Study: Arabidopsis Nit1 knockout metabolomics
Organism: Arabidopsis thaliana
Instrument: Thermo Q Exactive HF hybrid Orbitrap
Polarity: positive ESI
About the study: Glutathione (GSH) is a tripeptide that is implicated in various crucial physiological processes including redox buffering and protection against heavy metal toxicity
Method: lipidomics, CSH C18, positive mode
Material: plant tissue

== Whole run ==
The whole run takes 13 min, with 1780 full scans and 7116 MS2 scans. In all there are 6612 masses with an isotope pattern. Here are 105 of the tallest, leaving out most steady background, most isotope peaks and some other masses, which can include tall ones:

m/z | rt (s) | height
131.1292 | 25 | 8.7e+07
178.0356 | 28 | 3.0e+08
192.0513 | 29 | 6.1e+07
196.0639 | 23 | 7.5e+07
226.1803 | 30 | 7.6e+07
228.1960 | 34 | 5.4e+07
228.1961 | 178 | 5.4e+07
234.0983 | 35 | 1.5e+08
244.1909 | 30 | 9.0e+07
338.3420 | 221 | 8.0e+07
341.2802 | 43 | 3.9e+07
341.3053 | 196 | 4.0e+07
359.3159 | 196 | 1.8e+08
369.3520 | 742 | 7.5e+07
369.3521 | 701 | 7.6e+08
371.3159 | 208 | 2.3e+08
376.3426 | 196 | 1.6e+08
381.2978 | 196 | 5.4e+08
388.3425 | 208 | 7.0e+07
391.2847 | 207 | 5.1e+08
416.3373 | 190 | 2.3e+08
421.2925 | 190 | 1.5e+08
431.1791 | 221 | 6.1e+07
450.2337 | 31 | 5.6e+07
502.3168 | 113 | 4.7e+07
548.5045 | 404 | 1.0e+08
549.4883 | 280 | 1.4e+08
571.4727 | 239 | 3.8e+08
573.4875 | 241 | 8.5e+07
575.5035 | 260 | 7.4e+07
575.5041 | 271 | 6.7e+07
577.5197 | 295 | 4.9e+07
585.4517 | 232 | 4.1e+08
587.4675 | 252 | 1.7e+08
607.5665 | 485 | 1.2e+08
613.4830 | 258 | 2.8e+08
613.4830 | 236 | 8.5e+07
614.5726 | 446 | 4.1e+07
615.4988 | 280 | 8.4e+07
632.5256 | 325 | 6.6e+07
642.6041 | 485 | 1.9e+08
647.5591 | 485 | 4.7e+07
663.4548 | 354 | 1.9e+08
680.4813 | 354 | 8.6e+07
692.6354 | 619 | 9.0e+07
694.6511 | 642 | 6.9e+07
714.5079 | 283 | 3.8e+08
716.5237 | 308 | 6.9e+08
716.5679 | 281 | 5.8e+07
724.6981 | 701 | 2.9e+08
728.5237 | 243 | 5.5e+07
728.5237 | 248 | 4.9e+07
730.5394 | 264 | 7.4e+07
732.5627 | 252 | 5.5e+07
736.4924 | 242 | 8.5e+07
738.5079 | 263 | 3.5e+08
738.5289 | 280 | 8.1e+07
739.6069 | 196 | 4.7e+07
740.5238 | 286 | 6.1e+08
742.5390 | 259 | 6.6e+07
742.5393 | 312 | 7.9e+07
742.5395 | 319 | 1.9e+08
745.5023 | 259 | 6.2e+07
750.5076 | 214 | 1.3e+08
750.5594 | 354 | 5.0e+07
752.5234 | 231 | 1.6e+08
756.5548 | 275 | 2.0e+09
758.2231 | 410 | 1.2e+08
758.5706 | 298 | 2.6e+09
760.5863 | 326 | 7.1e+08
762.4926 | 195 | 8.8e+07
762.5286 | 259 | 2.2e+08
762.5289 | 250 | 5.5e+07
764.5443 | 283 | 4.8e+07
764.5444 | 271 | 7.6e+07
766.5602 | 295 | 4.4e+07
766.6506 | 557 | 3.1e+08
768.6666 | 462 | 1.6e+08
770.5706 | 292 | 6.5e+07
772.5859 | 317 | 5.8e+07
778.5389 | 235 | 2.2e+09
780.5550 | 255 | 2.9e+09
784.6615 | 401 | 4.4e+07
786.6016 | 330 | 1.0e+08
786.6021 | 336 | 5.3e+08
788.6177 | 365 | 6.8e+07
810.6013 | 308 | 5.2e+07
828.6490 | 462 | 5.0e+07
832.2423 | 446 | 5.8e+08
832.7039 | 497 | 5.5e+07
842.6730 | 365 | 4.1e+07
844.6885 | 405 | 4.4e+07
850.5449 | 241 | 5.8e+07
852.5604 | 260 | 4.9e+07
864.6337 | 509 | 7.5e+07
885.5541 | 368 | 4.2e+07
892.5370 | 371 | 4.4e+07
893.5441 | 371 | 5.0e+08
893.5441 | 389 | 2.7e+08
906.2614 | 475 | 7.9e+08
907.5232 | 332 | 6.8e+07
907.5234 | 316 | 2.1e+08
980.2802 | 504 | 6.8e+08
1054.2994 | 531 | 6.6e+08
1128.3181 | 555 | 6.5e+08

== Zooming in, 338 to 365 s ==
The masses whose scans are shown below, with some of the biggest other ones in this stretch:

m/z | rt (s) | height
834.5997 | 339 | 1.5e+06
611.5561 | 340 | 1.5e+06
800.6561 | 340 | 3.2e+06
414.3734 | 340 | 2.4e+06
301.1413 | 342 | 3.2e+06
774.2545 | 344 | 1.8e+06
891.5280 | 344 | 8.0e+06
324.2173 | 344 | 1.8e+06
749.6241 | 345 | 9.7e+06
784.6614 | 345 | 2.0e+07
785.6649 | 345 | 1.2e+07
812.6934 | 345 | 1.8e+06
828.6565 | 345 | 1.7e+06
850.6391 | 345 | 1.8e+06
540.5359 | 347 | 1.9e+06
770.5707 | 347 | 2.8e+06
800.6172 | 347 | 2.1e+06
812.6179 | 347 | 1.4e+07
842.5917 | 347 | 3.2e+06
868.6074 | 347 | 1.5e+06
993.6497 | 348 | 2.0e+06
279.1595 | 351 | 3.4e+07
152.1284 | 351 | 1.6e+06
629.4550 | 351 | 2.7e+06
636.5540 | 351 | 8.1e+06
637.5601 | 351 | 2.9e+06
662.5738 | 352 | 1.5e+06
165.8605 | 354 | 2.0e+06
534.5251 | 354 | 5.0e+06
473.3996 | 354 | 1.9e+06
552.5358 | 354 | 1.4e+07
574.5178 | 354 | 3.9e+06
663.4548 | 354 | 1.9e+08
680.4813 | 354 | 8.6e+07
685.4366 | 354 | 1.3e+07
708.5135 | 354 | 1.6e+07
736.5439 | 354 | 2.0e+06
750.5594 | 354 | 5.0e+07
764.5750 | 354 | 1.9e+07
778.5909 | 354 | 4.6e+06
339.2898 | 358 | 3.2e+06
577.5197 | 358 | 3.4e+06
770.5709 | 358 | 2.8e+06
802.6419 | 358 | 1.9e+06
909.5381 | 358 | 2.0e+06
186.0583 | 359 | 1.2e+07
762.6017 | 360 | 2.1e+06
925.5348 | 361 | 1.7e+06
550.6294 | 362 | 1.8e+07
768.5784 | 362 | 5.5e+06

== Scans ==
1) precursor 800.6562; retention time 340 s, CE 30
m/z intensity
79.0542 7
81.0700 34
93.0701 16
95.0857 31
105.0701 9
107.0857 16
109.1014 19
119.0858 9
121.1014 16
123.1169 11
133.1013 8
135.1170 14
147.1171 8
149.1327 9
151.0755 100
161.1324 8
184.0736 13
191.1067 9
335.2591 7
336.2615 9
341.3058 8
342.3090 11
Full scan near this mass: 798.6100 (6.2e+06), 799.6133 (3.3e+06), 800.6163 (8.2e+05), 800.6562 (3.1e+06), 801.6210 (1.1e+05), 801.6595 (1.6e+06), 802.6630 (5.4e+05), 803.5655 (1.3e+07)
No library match. No confident formula. By mass alone: 161.1324 C12H17+, 151.0755 C9H11O2+, 149.1327 C11H17+, 147.1171 C11H15+, 135.1170 C10H15+, 133.1013 C10H13+, 123.1169 C9H15+, 121.1014 C9H13+, 119.0858 C9H11+, 109.1014 C8H13+, 107.0857 C8H11+, 105.0701 C8H9+, 95.0857 C7H11+, 93.0701 C7H9+, 81.0700 C6H9+, 79.0542 C6H7+.

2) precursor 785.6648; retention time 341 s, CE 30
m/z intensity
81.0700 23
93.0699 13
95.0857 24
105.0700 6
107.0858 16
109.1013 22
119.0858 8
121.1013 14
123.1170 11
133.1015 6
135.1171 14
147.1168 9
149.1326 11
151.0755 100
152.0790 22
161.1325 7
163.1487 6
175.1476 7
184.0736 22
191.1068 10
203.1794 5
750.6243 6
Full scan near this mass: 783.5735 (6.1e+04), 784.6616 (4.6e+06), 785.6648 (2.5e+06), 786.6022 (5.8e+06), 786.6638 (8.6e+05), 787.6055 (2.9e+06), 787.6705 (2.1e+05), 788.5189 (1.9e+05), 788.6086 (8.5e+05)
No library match. No confident formula. By mass alone: 163.1487 C12H19+, 161.1325 C12H17+, 151.0755 C9H11O2+, 149.1326 C11H17+, 147.1168 C11H15+, 135.1171 C10H15+, 133.1015 C10H13+, 123.1170 C9H15+, 121.1013 C9H13+, 119.0858 C9H11+, 109.1013 C8H13+, 107.0858 C8H11+, 105.0700 C8H9+, 95.0857 C7H11+, 93.0699 C7H9+, 81.0700 C6H9+.

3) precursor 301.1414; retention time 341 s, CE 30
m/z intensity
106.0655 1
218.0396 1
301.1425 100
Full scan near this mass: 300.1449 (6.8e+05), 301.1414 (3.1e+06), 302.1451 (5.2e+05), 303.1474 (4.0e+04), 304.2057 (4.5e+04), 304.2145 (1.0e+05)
Composition C16H22NaO4+; not identified further. Another ion of the same compound would help confirm this.

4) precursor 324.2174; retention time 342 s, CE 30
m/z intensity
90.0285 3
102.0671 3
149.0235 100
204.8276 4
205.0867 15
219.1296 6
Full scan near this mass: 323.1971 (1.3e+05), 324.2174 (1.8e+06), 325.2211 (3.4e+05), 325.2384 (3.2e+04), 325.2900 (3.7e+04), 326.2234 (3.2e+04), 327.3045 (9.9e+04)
[M+NH4]+ of C18H26O4; probably Dipentyl phthalate, CCCCCOC(=O)c1ccccc1C(=O)OCCCCC or a near isomer.
Annotated peaks: 149.0235: C8H5O3+

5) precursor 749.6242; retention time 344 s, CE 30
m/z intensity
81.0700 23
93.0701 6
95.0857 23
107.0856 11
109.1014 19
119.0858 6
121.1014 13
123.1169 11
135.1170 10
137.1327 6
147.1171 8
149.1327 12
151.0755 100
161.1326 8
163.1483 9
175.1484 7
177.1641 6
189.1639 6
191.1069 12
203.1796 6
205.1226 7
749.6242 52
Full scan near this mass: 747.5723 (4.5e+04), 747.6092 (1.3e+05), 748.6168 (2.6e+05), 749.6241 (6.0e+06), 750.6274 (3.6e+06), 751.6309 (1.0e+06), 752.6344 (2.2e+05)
Best ion formula, uncertain: C53H81O2+. Likely class: Prenol lipids.
Annotated peaks: 749.6242: precursor; 205.1226: C13H17O2+; 203.1796: C15H23+; 191.1069: C12H15O2+; 189.1639: C14H21+; 177.1641: C13H21+; 175.1484: C13H19+; 163.1483: C12H19+; 161.1326: C12H17+; 151.0755: C9H11O2+; 149.1327: C11H17+; 147.1171: C11H15+; 137.1327: C10H17+; 135.1170: C10H15+; 123.1169: C9H15+; 121.1014: C9H13+; 119.0858: C9H11+; 109.1014: C8H13+; 107.0856: C8H11+; 95.0857: C7H11+; 93.0701: C7H9+; 81.0700: C6H9+
Ranked candidates for C53H80O2 [M+H]+: Plastoquinone, CC(C)=CCCC(C)=CCCC(C)=CCCC(C)=CCCC(C)=CCCC(C)=CCCC(C)=CCCC(C)=CCCC(C)=CCC1=CC(=O)C(C)=C(C)C1=O, p=23%; CC(C)=CCCC(C)=CCCC(C)=CCCC(C)=CCCC(C)=CCCC=C(C)CCC(C)=CCCC(C)=CCCC(C)=CCC1=CC(=O)C(C)=C(C)C1=O, p=4%; other, p=73%

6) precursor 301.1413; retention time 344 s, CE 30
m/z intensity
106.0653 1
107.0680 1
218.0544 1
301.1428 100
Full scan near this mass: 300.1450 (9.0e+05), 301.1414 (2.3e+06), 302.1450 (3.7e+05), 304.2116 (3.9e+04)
Composition C16H22NaO4+; not identified further. Another ion of the same compound would help confirm this.

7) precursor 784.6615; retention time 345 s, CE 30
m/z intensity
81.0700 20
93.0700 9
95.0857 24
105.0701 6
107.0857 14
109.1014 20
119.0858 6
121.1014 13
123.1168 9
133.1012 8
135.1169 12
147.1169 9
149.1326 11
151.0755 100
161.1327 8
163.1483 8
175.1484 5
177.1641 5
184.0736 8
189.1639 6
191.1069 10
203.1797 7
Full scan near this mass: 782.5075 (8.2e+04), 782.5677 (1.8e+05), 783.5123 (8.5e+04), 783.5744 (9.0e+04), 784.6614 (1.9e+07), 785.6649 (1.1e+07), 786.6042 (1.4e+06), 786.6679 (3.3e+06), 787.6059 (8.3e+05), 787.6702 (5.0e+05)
Best ion formula, uncertain: C53H86NO3+.
Annotated peaks: 203.1797: C15H23+; 191.1069: C12H15O2+; 189.1639: C14H21+; 177.1641: C13H21+; 175.1484: C13H19+; 163.1483: C12H19+; 161.1327: C12H17+; 151.0755: C9H11O2+; 149.1326: C11H17+; 147.1169: C11H15+; 135.1169: C10H15+; 133.1012: C10H13+; 123.1168: C9H15+; 121.1014: C9H13+; 119.0858: C9H11+; 109.1014: C8H13+; 107.0857: C8H11+; 105.0701: C8H9+; 95.0857: C7H11+; 93.0700: C7H9+; 81.0700: C6H9+

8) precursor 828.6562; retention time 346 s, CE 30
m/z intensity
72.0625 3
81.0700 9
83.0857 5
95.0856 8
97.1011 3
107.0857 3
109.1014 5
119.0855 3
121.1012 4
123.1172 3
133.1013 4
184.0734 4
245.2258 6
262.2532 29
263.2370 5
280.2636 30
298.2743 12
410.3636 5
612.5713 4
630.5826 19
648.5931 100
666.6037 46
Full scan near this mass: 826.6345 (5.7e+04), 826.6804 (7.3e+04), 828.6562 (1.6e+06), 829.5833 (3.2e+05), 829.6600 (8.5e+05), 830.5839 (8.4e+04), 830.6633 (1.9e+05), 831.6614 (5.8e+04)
C47H90NO10+; most likely C47H89NO10 as [M+H]+. No structure assigned.
Annotated peaks: 666.6037: C41H80NO5+; 648.5931: C41H78NO4+; 630.5826: C41H76NO3+; 410.3636: C25H48NO3+; 298.2743: C18H36NO2+; 280.2636: C18H34NO+; 263.2370: C18H31O+; 262.2532: C18H32N+; 245.2258: C18H29+; 109.1014: C8H13+; 95.0856: C7H11+; 83.0857: C6H11+; 81.0700: C6H9+

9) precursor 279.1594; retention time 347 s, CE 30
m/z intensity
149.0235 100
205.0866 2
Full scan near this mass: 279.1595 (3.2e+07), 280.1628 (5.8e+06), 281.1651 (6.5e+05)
[M+H]+ of C16H22O4; a weak lead is Dibutyl phthalate, CCCCOC(=O)c1ccccc1C(=O)OCCCC or something close to it. Likely class: Benzene and substituted derivatives.
Annotated peaks: 149.0235: C8H5O3+
Ranked candidates for C16H22O4 [M+H]+: Dibutyl phthalate, CCCCOC(=O)c1ccccc1C(=O)OCCCC, p=48%; Diisobutyl phthalate, CC(C)COC(=O)c1ccccc1C(=O)OCC(C)C, p=6%; Octyl hydrogen phthalate, CCCCCCCCOC(=O)c1ccccc1C(=O)O, p=5%; other, p=41%

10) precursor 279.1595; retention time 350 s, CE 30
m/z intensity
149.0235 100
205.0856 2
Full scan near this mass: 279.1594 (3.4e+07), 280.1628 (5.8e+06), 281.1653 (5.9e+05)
[M+H]+ of C16H22O4; a weak lead is Dibutyl phthalate, CCCCOC(=O)c1ccccc1C(=O)OCCCC or something close to it.
Annotated peaks: 149.0235: C8H5O3+
Ranked candidates for C16H22O4 [M+H]+: Dibutyl phthalate, CCCCOC(=O)c1ccccc1C(=O)OCCCC, p=48%; Diisobutyl phthalate, CC(C)COC(=O)c1ccccc1C(=O)OCC(C)C, p=7%; Octyl hydrogen phthalate, CCCCCCCCOC(=O)c1ccccc1C(=O)O, p=5%; other, p=40%

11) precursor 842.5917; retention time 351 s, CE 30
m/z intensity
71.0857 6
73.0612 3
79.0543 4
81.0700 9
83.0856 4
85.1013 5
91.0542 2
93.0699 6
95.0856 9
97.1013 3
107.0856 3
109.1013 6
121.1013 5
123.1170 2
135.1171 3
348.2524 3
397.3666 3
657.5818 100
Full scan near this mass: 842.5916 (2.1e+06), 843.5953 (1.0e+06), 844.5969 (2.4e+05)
Level 3: PS 40:3 | C46H84NO10P | [M+H]+.
Annotated peaks: 657.5818: C43H77O4+; 121.1013: C9H13+; 109.1013: C8H13+; 95.0856: C7H11+; 93.0699: C7H9+; 85.1013: C6H13+; 81.0700: C6H9+; 79.0543: C6H7+; 71.0857: C5H11+

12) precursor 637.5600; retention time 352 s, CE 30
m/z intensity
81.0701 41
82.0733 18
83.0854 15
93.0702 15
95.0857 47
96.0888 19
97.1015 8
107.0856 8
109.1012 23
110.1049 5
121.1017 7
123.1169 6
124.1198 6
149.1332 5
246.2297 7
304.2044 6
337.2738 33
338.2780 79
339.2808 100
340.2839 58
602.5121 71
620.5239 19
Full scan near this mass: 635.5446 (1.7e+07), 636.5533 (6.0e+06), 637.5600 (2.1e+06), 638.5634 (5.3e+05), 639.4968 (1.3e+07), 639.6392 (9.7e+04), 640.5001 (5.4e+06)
Composition C39H74NO5+; not identified further. The selected precursor is its M+1 isotope peak.

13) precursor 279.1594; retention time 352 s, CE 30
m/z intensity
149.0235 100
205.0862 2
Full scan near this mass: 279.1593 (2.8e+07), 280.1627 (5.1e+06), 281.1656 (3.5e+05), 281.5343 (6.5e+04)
[M+H]+ of C16H22O4; a weak lead is Dibutyl phthalate, CCCCOC(=O)c1ccccc1C(=O)OCCCC or something close to it.
Annotated peaks: 149.0235: C8H5O3+
Ranked candidates for C16H22O4 [M+H]+: Dibutyl phthalate, CCCCOC(=O)c1ccccc1C(=O)OCCCC, p=48%; Diisobutyl phthalate, CC(C)COC(=O)c1ccccc1C(=O)OCC(C)C, p=7%; Octyl hydrogen phthalate, CCCCCCCCOC(=O)c1ccccc1C(=O)O, p=6%; Butyl isobutyl phthalate, CCCCOC(=O)c1ccccc1C(=O)OCC(C)C, p=3%; other, p=36%

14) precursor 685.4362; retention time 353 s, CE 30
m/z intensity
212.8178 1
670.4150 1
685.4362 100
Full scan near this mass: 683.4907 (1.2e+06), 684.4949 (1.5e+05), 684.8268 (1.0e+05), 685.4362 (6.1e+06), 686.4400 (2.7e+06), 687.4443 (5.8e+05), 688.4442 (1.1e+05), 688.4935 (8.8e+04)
Composition C42H63NaO4P+; not identified further. Another ion of the same compound would help confirm this.

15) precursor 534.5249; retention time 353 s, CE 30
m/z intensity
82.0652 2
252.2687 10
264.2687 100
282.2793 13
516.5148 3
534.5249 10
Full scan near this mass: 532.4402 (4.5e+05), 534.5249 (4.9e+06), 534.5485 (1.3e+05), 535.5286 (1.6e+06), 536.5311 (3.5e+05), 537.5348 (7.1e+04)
Fragments are those of a ceramide. Mass fits Cer 18:1;O2/17:0, C35H69NO3, as [M+H-H2O]+. Double-bond positions are not determined.
Annotated peaks: 534.5249: precursor; 282.2793: C18H36NO+; 264.2687: C18H34N+; 252.2687: C17H34N+

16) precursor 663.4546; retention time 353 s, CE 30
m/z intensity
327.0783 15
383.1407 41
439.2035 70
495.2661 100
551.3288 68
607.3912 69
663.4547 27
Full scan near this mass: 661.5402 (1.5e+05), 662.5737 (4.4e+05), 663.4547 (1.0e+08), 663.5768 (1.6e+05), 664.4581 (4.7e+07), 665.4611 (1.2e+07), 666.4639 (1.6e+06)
Appears at about the same time as scan 14, and the two masses fit one molecule, C42H63O4P, as [M+Na]+ there and [M+H]+ here. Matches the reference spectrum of Tris(2,4-di-tert-butylphenyl)phosphate. Formula C42H63O4P, ion [M+H]+, structure CC(C)(C)c1ccc(OP(=O)(Oc2ccc(C(C)(C)C)cc2C(C)(C)C)Oc2ccc(C(C)(C)C)cc2C(C)(C)C)c(C(C)(C)C)c1.
Annotated peaks: 663.4547: precursor; 607.3912: C38H56O4P+ loss of C4H8; 551.3288: C34H48O4P+; 495.2661: C30H40O4P+; 439.2035: C26H32O4P+; 383.1407: C22H24O4P+

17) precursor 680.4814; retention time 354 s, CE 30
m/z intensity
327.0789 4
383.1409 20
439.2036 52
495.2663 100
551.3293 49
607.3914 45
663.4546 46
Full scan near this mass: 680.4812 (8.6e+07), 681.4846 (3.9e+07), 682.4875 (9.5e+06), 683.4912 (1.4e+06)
Elutes with scan 16, and together they fit one molecule, C42H63O4P, as [M+H]+ there and [M+NH4]+ here. [M+NH4]+ of C42H63O4P, probably Tris(2,4-di-tert-butylphenyl)phosphate, CC(C)(C)c1ccc(OP(=O)(Oc2ccc(C(C)(C)C)cc2C(C)(C)C)Oc2ccc(C(C)(C)C)cc2C(C)(C)C)c(C(C)(C)C)c1. Likely class: Organic phosphoric acids and derivatives.
Annotated peaks: 663.4546: C42H64O4P+ loss of NH3; 607.3914: C38H56O4P+ loss of C4H11N; 551.3293: C34H48O4P+; 495.2663: C30H40O4P+; 439.2036: C26H32O4P+; 383.1409: C22H24O4P+
Ranked candidates for C42H63O4P [M+NH4]+: Tris(2,4-di-tert-butylphenyl)phosphate, CC(C)(C)c1ccc(OP(=O)(Oc2ccc(C(C)(C)C)cc2C(C)(C)C)Oc2ccc(C(C)(C)C)cc2C(C)(C)C)c(C(C)(C)C)c1, p=84%; other, p=16%

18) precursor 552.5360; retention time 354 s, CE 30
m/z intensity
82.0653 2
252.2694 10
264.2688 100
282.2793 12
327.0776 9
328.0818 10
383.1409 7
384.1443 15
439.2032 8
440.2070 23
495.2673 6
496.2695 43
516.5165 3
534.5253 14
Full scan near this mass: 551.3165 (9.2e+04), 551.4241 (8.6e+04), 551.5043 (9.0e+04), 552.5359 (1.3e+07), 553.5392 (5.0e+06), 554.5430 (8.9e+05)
Elutes with scan 15, and together they fit one molecule, C35H69NO3, as [M+H-H2O]+ there and [M+H]+ here. Level 3: Cer 18:1;O2/17:0 | C35H69NO3 | [M+H]+.
Annotated peaks: 534.5253: C35H68NO2+ loss of H2O; 282.2793: C18H36NO+; 264.2688: C18H34N+; 252.2694: C17H34N+

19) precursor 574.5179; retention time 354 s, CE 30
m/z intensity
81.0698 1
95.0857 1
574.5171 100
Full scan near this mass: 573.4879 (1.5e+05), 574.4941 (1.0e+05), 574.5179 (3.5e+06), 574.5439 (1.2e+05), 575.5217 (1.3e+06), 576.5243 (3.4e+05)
Lipid Cer 35:1;O2 (C35H69NO3, [M+Na]+); chains and positions are not fixed. Another ion of the same compound would help confirm this.
Annotated peaks: 574.5171: precursor; 95.0857: C7H11+; 81.0698: C6H9+

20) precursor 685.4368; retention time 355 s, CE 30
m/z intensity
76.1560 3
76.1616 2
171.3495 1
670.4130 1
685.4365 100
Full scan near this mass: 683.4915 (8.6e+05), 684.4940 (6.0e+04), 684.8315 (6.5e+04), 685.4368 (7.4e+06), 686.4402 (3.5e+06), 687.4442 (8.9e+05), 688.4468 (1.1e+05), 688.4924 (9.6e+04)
Elutes with scan 16, and together they fit one molecule, C42H63O4P, as [M+H]+ there and [M+Na]+ here. The ion is then C42H63NaO4P+.

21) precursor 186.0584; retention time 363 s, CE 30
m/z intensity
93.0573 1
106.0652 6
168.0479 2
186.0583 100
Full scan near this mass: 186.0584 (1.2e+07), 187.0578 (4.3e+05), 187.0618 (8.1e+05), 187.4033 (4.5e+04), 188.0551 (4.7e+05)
Best ion formula, uncertain: C8H12NO2S+. This spectrum alone may not be enough to confirm it.
Annotated peaks: 186.0583: precursor; 168.0479: C8H10NOS+ loss of H2O; 106.0652: C7H8N+ loss of CH4O2S; 93.0573: C6H7N+•

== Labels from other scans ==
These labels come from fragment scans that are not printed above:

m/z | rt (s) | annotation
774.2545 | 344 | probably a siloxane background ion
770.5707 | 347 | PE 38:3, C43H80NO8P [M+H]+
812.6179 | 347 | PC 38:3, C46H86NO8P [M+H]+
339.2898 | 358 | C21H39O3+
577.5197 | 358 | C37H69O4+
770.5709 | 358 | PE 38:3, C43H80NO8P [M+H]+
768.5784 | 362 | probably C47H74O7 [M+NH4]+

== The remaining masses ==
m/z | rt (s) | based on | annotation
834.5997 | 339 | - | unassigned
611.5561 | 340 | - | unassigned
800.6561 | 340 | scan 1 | unassigned
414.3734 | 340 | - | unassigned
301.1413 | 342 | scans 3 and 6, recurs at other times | probably C16H22NaO4+ (perhaps background, or a peak's tail)
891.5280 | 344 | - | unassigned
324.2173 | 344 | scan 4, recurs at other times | likely Dipentyl phthalate or an isomer, C18H26O4 [M+NH4]+, usually a lab contaminant (perhaps background, or a peak's tail)
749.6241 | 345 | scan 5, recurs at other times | tentatively C53H81O2+ (perhaps background, or a peak's tail)
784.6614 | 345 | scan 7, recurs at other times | tentatively C53H86NO3+ (perhaps background, or a peak's tail)
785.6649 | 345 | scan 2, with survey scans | probably an isotope peak of 784.6614
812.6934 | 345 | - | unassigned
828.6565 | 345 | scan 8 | probably C47H89NO10 [M+H]+
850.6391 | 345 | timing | probably [M+Na]+ of the molecule that gives 828.6565 (C47H89NO10)
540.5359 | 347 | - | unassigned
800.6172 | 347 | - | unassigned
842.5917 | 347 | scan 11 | PS 40:3, C46H84NO10P [M+H]+
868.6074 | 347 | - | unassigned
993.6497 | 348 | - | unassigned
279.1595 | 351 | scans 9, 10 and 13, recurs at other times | tentatively Dibutyl phthalate or an isomer, C16H22O4 [M+H]+, usually a lab contaminant (perhaps background, or a peak's tail)
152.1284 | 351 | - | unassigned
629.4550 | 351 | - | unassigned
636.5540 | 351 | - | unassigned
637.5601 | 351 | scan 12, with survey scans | probably an isotope peak of 636.5540
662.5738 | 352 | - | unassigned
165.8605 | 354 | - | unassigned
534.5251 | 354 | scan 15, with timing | probably [M+H-H2O]+ of the molecule that gives 552.5358 (Cer 18:1;O2/17:0)
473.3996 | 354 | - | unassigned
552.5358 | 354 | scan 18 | Cer 18:1;O2/17:0, C35H69NO3 [M+H]+
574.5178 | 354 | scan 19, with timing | probably [M+Na]+ of the molecule that gives 552.5358 (Cer 18:1;O2/17:0)
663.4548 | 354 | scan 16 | putatively Tris(2,4-di-tert-butylphenyl)phosphate, C42H63O4P [M+H]+, usually a lab contaminant
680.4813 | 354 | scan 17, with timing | probably [M+NH4]+ of the molecule that gives 663.4548 (putatively Tris(2,4-di-tert-butylphenyl)phosphate), usually a lab contaminant
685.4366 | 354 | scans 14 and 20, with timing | probably [M+Na]+ of the molecule that gives 663.4548 (putatively Tris(2,4-di-tert-butylphenyl)phosphate), usually a lab contaminant
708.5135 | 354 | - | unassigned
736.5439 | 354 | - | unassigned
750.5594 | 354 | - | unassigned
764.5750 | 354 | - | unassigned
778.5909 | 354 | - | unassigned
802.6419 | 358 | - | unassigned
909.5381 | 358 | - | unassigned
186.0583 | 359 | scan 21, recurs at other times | tentatively C8H12NO2S+ (perhaps background, or a peak's tail)
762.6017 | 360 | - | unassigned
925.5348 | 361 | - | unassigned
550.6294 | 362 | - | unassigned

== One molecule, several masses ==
- At 345 s, 2 masses probably come from one molecule, C47H89NO10: 828.6565 [M+H]+ and 850.6391 [M+Na]+.
- At 354 s, 3 masses probably come from one molecule, putatively Tris(2,4-di-tert-butylphenyl)phosphate (C42H63O4P), usually a lab contaminant: 663.4548 [M+H]+, 685.4366 [M+Na]+ and 680.4813 [M+NH4]+.
- At 354 s, 3 masses probably come from one molecule, Cer 18:1;O2/17:0 (C35H69NO3): 552.5358 [M+H]+, 574.5178 [M+Na]+ and 534.5251 [M+H-H2O]+.